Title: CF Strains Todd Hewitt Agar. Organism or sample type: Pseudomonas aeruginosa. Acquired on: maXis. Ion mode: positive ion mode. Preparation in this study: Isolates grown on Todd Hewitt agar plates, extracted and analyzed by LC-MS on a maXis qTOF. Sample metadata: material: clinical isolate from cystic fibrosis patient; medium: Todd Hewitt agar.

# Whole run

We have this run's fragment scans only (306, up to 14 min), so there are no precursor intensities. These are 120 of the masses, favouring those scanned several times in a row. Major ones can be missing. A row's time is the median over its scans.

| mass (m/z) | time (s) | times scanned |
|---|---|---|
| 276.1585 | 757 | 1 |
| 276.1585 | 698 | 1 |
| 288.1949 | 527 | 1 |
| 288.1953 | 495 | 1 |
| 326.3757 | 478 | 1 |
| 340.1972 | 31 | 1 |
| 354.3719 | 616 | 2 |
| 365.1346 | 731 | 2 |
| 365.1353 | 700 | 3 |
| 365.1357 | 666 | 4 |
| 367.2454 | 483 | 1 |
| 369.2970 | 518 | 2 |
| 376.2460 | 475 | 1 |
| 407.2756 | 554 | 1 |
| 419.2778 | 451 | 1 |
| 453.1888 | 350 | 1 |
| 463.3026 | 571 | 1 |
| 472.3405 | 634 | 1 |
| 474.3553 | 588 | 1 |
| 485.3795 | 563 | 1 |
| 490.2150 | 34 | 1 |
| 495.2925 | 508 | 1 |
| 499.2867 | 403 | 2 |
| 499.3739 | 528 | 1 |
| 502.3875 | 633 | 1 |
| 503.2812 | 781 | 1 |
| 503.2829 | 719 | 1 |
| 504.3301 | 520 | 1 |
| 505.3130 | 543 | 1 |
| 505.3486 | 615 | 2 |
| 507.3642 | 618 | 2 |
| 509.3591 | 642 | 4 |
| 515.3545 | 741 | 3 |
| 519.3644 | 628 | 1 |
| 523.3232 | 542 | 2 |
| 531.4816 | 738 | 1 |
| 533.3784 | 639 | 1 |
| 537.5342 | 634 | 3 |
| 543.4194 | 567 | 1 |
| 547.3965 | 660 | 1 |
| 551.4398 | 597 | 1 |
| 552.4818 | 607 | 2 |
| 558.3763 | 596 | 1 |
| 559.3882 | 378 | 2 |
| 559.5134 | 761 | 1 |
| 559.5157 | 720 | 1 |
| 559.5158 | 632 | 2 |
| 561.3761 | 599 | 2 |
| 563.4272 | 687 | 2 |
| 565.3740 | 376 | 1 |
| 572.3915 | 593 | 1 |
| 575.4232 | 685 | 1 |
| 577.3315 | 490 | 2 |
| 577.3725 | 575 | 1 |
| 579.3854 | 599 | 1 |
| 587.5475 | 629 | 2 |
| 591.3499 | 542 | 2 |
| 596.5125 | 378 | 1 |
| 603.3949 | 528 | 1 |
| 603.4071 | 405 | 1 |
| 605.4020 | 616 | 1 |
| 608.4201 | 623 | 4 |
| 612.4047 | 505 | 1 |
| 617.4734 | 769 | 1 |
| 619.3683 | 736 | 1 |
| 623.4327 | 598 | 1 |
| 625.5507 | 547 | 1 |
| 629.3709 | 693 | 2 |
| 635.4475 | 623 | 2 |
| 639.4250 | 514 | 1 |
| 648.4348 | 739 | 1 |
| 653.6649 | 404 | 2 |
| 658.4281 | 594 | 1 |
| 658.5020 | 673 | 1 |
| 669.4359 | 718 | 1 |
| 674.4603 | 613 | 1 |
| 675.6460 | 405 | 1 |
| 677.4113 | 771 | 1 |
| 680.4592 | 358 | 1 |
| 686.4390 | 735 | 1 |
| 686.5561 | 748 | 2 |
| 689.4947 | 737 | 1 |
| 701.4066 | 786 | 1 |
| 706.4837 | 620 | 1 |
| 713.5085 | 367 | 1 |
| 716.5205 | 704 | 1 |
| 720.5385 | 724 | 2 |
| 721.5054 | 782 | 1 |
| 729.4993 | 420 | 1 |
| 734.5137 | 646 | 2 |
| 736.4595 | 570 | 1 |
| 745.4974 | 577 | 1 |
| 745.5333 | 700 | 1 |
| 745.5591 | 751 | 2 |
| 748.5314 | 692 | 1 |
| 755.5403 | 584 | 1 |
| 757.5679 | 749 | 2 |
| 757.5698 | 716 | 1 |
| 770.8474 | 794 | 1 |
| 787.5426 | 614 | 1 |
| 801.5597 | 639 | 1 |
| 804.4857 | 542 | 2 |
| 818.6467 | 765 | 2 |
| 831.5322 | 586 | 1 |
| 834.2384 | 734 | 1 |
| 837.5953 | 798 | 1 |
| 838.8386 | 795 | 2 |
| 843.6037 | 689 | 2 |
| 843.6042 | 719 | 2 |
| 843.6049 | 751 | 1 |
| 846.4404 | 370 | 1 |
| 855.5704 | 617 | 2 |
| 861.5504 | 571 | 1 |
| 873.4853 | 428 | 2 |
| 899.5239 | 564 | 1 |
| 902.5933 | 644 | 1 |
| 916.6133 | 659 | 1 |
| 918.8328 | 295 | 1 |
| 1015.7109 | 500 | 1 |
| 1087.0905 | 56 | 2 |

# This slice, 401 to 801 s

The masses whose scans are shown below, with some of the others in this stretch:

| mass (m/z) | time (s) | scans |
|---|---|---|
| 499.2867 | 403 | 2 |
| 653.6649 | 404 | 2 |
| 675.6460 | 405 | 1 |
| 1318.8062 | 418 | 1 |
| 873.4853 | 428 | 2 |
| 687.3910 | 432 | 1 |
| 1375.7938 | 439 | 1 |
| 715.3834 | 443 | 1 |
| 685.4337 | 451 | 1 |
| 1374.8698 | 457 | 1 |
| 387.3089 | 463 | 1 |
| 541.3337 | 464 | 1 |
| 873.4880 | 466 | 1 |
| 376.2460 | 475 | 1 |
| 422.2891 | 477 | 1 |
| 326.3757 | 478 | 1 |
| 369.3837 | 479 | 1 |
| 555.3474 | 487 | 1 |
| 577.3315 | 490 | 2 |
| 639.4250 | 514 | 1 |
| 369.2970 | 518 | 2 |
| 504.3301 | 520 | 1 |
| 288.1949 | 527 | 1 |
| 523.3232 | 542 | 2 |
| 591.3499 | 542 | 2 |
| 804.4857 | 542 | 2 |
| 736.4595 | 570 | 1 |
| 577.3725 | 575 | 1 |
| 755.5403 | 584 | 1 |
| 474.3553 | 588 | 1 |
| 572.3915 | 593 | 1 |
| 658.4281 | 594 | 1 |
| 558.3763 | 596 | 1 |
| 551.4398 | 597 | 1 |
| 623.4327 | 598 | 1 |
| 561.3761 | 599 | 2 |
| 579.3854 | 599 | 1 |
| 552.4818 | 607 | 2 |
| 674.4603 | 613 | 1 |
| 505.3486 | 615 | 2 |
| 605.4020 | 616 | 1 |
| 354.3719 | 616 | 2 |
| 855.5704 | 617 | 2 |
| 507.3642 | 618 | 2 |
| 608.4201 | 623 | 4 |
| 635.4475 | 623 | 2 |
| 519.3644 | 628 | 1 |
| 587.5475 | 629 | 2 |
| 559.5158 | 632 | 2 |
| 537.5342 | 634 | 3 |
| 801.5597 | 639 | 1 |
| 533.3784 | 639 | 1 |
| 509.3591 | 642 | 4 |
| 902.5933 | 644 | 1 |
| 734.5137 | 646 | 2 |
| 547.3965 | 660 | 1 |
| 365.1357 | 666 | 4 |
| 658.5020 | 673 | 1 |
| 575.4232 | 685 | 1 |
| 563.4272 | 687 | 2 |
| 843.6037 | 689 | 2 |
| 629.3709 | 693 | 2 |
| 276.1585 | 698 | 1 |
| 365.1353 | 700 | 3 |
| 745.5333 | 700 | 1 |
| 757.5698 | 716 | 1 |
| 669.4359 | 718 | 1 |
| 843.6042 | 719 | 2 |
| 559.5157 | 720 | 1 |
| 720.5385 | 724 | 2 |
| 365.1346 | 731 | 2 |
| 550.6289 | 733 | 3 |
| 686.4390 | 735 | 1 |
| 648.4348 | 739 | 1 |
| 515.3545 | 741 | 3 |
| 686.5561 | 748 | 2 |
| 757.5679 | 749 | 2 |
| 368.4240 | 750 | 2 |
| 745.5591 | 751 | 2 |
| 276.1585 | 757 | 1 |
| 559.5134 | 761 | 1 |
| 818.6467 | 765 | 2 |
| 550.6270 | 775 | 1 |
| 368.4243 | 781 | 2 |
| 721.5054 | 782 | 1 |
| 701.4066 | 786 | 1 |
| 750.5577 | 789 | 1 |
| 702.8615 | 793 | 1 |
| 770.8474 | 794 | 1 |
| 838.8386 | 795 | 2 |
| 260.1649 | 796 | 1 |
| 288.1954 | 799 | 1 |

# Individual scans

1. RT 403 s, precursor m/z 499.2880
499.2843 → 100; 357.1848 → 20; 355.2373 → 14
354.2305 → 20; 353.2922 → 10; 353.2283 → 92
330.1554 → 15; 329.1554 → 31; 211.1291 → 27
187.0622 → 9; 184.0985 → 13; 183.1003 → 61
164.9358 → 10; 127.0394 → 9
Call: Best ion formula, uncertain: C24H44NaO9+.
Fragment ions: 499.2843: C24H44NaO9+ (precursor) | 357.1848: C16H30NaO7+ | 353.2283: C18H34NaO5+ | 329.1554: C14H26NaO7+ | 211.1291: C10H20NaO3+ | 183.1003: C10H15O3+ | 127.0394: C6H7O3+
Chance of each structure for C24H44O9 [M+Na]+: CCCCCCCCCCCC(CC(=O)OC(C)CC(=O)O)OC1OC(C)C(O)C(O)C1O 0.06 | CCCCCCCC(CC(=O)O)OC(=O)CC(CCCCC)OC1OC(C)C(O)C(O)C1O 0.04 | none of these 0.90

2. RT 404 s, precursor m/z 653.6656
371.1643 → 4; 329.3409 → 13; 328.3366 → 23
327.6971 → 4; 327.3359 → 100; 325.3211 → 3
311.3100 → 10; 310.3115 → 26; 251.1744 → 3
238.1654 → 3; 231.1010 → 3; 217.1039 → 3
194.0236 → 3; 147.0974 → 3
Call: Best ion formula, uncertain: C40H85N4O2+.
Fragment ions: 329.3409: C21H45O2+ | 327.3359: C20H43N2O+ | 310.3115: C20H40NO+

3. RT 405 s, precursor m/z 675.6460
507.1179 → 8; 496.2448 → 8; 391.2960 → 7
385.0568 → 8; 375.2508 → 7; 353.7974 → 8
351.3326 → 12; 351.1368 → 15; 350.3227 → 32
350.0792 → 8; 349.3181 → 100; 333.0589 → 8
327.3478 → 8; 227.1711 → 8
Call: Best ion formula, uncertain: C40H84N4NaO2+. This ion alone may not settle the call.
Fragment ions: 351.3326: C20H44N2NaO+ | 327.3478: C19H43N4+ | 227.1711: C10H24N2NaO2+

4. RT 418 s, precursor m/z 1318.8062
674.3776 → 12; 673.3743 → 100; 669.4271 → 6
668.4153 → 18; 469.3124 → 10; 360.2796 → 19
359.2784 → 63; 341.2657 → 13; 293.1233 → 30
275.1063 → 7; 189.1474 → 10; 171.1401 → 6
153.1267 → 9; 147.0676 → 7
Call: Best ion formula, uncertain: C64H120NO26+. This ion alone may not settle the call.

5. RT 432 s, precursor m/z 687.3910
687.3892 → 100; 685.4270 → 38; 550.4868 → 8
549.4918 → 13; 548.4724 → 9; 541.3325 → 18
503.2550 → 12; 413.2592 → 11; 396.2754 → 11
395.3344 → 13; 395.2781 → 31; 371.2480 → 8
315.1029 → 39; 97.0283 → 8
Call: Best ion formula, uncertain: C33H60NaO13+. This scan alone may not settle the call.

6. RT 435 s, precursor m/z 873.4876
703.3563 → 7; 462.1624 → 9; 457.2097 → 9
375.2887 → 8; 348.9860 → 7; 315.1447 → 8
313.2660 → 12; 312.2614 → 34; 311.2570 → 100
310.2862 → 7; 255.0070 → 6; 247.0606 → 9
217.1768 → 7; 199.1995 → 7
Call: Best ion formula, uncertain: C41H79O15P2+.
Fragment ions: 703.3563: C31H61O13P2+ | 375.2887: C24H39O3+ | 315.1447: C15H23O7+ | 311.2570: C19H35O3+ | 247.0606: C13H11O5+
Chance of each structure for C41H78O15P2 [M+H]+: CCCCCCC=CCCCCCCCC(=O)OCC(O)COP(=O)(O)OCC(O)COP(=O)(O)OCC(O)COC(=O)CCCCCCCC=CCCCCCC 0.20 | CCCC=CCC=CCCCCCCCC(=O)OCC(O)COP(=O)(O)OCC(O)COP(=O)(O)OCC(O)COC(=O)CCCCCCCCCCCCCCC 0.04 | CCCCCCCCC=CCCCCCC(=O)OCC(O)COP(=O)(O)OCC(O)COP(=O)(O)OCC(O)COC(=O)CCCCCC=CCCCCCCCC 0.03 | none of these 0.73

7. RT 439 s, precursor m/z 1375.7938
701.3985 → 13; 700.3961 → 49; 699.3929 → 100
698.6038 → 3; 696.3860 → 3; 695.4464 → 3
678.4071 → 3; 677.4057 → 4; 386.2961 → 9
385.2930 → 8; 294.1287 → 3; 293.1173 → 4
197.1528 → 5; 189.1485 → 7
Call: The ion is C68H120NaO26+. This ion alone may not settle the call. Much of the strong signal is not assigned to this ion.

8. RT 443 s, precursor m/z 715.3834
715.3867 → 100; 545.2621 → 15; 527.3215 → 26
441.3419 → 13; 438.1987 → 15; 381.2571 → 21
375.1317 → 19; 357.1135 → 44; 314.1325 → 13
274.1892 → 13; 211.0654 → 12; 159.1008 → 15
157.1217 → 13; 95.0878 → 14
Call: Best ion formula, uncertain: C34H60NaO14+. This scan alone may not settle the call.

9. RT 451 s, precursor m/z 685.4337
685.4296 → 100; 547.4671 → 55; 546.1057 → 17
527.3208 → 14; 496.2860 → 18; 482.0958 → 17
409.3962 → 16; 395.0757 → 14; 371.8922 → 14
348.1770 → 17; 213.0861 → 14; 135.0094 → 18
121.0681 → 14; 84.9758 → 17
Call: The ion is C42H63NaO4P+. This ion alone may not settle the call. Much of the strong signal is not assigned to this ion.

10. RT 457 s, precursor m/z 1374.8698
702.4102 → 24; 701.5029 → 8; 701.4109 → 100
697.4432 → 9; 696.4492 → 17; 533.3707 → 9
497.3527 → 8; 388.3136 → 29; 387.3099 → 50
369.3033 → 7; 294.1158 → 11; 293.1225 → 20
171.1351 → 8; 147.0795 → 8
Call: Best ion formula, uncertain: C68H128NO26+. This ion alone may not settle the call. Much of the strong signal is not assigned to this ion.

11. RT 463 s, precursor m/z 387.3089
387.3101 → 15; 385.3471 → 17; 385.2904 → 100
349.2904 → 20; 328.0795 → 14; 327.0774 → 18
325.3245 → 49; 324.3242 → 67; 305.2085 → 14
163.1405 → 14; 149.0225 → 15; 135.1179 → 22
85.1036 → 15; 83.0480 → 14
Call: No confident match or formula.

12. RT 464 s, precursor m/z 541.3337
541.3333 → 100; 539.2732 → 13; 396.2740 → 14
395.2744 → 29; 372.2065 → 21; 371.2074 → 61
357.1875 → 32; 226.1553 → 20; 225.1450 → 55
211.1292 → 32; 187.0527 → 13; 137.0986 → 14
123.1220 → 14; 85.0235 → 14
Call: Best ion formula, uncertain: C27H50NaO9+.

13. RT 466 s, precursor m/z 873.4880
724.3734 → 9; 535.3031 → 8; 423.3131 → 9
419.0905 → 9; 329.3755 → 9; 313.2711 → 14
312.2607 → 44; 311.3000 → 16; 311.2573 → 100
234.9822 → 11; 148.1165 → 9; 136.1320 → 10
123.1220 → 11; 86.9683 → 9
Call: Best ion formula, uncertain: C41H79O15P2+.
Fragment ions: 535.3031: C26H48O9P+ | 313.2711: C19H37O3+ | 311.2573: C19H35O3+ | 234.9822: C3H8O10P+
Chance of each structure for C41H78O15P2 [M+H]+: CCCCCCC=CCCCCCCCC(=O)OCC(O)COP(=O)(O)OCC(O)COP(=O)(O)OCC(O)COC(=O)CCCCCCCC=CCCCCCC 0.20 | CC=CCCCCCCCCCCCCC(=O)OCC(COP(=O)(O)OCC(O)COP(=O)(O)OCC(O)CO)OC(=O)CCCCCCCC=CCCCCCC 0.07 | CCCCCCCCC=CCCCCCC(=O)OCC(O)COP(=O)(O)OCC(O)COP(=O)(O)OCC(O)COC(=O)CCCCCC=CCCCCCCCC 0.06 | CCCC=CCC=CCCCCCCCC(=O)OCC(O)COP(=O)(O)OCC(O)COP(=O)(O)OCC(O)COC(=O)CCCCCCCCCCCCCCC 0.05 | none of these 0.62

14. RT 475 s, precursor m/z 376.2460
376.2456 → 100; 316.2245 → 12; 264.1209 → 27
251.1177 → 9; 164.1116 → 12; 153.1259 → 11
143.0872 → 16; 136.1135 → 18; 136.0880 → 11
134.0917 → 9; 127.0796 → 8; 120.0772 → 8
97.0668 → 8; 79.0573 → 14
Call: Precursor loses C2H4O2 to 316.2245.

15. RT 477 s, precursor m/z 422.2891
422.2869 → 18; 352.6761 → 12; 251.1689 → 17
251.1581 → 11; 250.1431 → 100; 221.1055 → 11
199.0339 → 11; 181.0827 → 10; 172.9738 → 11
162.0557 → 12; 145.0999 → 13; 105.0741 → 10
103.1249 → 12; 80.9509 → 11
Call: Best ion formula, uncertain: C24H40NO5+.

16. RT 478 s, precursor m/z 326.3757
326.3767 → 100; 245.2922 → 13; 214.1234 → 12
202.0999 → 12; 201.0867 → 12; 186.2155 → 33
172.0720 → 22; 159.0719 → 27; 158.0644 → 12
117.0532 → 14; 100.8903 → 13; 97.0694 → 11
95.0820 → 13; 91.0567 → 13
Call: Best ion formula, uncertain: C22H48N+. This scan alone may not settle the call. Much of the strong signal is not assigned to this ion.

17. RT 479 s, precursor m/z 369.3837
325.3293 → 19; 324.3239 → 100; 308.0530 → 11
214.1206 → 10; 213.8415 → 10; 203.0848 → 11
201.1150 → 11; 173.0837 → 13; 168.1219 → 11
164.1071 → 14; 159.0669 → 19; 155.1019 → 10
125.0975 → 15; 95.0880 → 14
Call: Best ion formula, uncertain: C23H49N2O+.

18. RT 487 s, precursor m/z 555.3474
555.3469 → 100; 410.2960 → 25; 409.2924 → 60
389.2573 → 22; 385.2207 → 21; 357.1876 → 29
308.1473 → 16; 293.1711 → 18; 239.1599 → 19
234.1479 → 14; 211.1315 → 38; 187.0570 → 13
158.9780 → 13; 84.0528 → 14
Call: No confident match or formula.

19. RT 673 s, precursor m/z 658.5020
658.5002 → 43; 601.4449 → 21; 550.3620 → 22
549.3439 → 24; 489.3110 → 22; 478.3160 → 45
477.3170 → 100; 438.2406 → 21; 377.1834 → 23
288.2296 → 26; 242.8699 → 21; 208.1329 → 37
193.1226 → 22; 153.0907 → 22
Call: Formula candidates: C40H68NO6+, score 0.17.

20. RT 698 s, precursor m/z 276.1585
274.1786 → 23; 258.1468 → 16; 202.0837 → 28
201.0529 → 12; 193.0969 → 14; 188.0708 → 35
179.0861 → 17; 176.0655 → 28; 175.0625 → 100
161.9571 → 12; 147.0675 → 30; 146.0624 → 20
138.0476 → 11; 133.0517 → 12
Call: Likely formula C16H21NO3 ([M+H]+, ion C16H22NO3+).
Fragment ions: 258.1468: C16H20NO2+ (loss of H2O) | 188.0708: C11H10NO2+ (loss of C5H12O) | 179.0861: C14H11+

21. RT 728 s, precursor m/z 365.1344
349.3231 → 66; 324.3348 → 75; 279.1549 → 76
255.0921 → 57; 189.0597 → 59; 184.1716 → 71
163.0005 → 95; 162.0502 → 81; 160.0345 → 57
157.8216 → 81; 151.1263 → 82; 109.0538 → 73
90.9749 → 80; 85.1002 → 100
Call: Best ion formula, uncertain: C20H22NaO5+. This scan alone may not settle the call. Much of the strong signal is not assigned to this ion.

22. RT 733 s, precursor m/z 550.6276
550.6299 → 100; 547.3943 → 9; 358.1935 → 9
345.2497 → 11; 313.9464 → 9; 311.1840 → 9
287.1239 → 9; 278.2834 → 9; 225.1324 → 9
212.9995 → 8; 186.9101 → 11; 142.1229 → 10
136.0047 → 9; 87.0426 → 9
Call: Best ion formula, uncertain: C38H80N+.

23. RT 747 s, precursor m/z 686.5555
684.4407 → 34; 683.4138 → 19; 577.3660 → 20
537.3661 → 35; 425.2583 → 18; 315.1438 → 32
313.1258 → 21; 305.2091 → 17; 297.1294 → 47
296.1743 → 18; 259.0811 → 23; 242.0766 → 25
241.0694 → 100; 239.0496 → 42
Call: Best ion formula, uncertain: C39H76NO8+. This scan alone may not settle the call.

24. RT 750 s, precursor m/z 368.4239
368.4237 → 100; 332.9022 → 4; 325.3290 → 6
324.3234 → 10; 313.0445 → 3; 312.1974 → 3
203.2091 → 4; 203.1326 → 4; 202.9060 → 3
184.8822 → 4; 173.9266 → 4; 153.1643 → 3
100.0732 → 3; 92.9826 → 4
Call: Best ion formula, uncertain: C25H54N+. This scan alone may not settle the call.

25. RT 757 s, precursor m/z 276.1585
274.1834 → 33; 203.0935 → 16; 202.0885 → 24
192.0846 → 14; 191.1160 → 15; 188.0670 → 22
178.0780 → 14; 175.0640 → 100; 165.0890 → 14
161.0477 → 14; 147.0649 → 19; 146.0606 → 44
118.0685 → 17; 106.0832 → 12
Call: Likely formula C16H21NO3 ([M+H]+, ion C16H22NO3+).

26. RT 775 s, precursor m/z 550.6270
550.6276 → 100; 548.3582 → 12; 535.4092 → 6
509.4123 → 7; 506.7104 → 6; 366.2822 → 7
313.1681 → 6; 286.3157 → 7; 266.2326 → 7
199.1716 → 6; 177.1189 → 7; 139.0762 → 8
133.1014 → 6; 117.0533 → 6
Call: Best ion formula, uncertain: C38H80N+. This scan alone may not settle the call.

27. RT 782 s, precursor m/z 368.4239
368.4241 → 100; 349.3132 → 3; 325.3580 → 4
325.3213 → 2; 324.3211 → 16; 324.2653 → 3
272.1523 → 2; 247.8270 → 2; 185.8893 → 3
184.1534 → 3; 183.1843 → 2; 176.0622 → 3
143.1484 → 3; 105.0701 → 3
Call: Best ion formula, uncertain: C25H54N+. This scan alone may not settle the call.

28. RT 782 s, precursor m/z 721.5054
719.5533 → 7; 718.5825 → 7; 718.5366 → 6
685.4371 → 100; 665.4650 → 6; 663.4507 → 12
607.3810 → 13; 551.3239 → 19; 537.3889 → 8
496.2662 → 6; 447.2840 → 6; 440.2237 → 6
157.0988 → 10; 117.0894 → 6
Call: Best ion formula, uncertain: C44H70N2O4P+. This ion alone may not settle the call. Much of the strong signal is not assigned to this ion.

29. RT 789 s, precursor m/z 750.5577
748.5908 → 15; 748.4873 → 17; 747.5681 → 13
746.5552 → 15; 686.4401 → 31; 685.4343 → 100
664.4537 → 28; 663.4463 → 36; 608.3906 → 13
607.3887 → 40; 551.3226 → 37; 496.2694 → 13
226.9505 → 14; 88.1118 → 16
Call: Small ions: 88.1118 C5H14N+.

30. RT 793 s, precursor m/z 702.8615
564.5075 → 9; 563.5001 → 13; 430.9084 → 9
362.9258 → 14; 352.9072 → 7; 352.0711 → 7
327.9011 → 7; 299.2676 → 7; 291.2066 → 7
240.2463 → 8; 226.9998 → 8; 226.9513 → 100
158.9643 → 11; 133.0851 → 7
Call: Likely salt cluster ion. This scan alone may not settle the call.

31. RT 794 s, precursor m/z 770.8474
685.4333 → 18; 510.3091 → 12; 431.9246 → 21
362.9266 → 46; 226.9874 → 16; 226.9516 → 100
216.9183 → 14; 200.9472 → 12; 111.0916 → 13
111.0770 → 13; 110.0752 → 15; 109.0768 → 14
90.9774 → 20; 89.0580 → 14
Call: Likely salt cluster ion. This scan alone may not settle the call.

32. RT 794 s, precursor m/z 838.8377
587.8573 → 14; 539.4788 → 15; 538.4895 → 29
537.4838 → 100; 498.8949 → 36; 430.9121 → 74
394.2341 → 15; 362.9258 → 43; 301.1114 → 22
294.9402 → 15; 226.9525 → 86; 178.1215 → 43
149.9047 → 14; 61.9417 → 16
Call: Likely salt cluster ion. This scan alone may not settle the call.

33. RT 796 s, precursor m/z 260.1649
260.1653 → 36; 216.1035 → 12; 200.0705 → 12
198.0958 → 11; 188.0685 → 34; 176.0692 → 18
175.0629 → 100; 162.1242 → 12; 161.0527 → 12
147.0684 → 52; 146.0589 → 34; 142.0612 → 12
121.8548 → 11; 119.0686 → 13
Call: [M+H]+ of C16H21NO2; probably 2-heptyl-3-hydroxy-4(1H)-Quinolone, CCCCCCCc1nc2ccccc2c(O)c1O or a near isomer. Likely class: Quinolines and derivatives.
Fragment ions: 260.1653: C16H22NO2+ (precursor) | 188.0685: C11H10NO2+ (loss of C5H12) | 146.0589: C9H8NO+
Chance of each structure for C16H21NO2 [M+H]+: 2-heptyl-3-hydroxy-4(1H)-Quinolone, CCCCCCCc1nc2ccccc2c(O)c1O 0.43 | none of these 0.57

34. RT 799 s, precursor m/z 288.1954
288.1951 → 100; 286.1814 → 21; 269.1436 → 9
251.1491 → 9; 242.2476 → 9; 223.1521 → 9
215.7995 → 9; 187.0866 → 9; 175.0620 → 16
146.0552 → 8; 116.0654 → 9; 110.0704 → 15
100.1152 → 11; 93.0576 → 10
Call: Best ion formula, uncertain: C18H26NO2+.

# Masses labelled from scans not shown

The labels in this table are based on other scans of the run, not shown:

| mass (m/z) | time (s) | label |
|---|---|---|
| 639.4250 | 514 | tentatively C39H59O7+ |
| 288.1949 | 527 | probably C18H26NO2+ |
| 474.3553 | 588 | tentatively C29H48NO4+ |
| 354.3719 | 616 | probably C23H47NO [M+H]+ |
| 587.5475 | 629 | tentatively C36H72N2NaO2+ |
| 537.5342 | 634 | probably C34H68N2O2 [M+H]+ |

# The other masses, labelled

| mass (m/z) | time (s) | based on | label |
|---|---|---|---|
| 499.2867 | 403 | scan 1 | tentatively C24H44NaO9+ |
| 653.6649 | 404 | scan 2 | tentatively C40H85N4O2+ |
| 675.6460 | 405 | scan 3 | tentatively C40H84N4NaO2+ |
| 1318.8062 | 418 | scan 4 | tentatively C64H120NO26+ |
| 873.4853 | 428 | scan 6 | tentatively C41H79O15P2+ |
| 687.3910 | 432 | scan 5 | tentatively C33H60NaO13+ |
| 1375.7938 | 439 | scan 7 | probably C68H120NaO26+ (the spectrum may be mixed) |
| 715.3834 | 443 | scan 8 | tentatively C34H60NaO14+ |
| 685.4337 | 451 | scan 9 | probably C42H63NaO4P+ (the spectrum may be mixed) |
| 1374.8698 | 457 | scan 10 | tentatively C68H128NO26+ (the spectrum may be mixed) |
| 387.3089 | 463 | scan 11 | unassigned |
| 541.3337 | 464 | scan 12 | tentatively C27H50NaO9+ |
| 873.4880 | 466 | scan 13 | tentatively C41H79O15P2+ |
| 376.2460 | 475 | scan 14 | unassigned |
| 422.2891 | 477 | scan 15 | tentatively C24H40NO5+ |
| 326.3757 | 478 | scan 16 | tentatively C22H48N+ (the spectrum may be mixed) |
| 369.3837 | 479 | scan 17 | tentatively C23H49N2O+ |
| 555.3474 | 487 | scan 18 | unassigned |
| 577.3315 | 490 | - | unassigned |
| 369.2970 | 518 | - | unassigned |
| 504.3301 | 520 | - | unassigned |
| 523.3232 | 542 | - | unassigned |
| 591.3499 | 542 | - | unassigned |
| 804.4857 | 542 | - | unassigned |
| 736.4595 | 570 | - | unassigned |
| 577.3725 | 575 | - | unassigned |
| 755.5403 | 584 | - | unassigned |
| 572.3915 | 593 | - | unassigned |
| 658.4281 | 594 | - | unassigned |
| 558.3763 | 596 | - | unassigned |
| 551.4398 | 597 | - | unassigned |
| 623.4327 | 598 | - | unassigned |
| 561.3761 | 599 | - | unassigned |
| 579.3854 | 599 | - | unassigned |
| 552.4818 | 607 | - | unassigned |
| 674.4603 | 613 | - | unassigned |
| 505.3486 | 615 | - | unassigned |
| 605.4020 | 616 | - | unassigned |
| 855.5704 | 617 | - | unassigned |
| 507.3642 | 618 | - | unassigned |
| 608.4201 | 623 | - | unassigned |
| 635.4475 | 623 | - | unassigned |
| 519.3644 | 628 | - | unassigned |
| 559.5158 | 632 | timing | probably [M+Na]+ of the molecule that gives 537.5342 (C34H68N2O2) |
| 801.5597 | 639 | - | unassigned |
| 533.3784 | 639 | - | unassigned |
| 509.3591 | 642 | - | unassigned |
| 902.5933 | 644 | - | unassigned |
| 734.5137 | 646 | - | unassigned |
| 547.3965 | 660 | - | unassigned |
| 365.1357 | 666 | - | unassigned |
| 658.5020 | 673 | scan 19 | unassigned |
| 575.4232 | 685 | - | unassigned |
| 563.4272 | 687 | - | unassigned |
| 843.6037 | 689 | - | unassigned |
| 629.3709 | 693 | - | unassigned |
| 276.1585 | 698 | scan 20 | probably C16H21NO3 [M+H]+ |
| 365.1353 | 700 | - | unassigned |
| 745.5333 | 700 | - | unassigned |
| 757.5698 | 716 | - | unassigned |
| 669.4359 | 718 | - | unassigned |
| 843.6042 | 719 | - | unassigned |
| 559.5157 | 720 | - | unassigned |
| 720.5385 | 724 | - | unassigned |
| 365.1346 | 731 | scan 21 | tentatively C20H22NaO5+ (the spectrum may be mixed) |
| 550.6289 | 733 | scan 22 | tentatively C38H80N+ |
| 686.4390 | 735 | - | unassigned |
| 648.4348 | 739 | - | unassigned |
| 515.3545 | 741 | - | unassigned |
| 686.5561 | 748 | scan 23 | tentatively C39H76NO8+ |
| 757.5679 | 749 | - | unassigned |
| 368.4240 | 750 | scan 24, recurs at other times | tentatively C25H54N+ (perhaps background, or a peak's tail) |
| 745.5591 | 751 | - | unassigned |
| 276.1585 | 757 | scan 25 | probably C16H21NO3 [M+H]+ |
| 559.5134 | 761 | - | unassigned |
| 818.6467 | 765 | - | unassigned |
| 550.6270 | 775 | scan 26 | tentatively C38H80N+ |
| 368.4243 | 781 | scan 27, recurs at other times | tentatively C25H54N+ (perhaps background, or a peak's tail) |
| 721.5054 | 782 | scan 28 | tentatively C44H70N2O4P+ (the spectrum may be mixed) |
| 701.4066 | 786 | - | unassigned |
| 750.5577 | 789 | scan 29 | unassigned |
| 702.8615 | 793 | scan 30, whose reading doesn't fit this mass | unassigned |
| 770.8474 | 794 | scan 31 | probably a salt cluster ion |
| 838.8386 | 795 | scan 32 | probably a salt cluster ion |
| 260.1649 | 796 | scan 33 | likely 2-heptyl-3-hydroxy-4(1H)-Quinolone or an isomer, C16H21NO2 [M+H]+ |
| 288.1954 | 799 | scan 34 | tentatively C18H26NO2+ |

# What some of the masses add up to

- At 634 s, 2 masses probably come from one molecule, C34H68N2O2: 537.5342 [M+H]+ and 559.5158 [M+Na]+.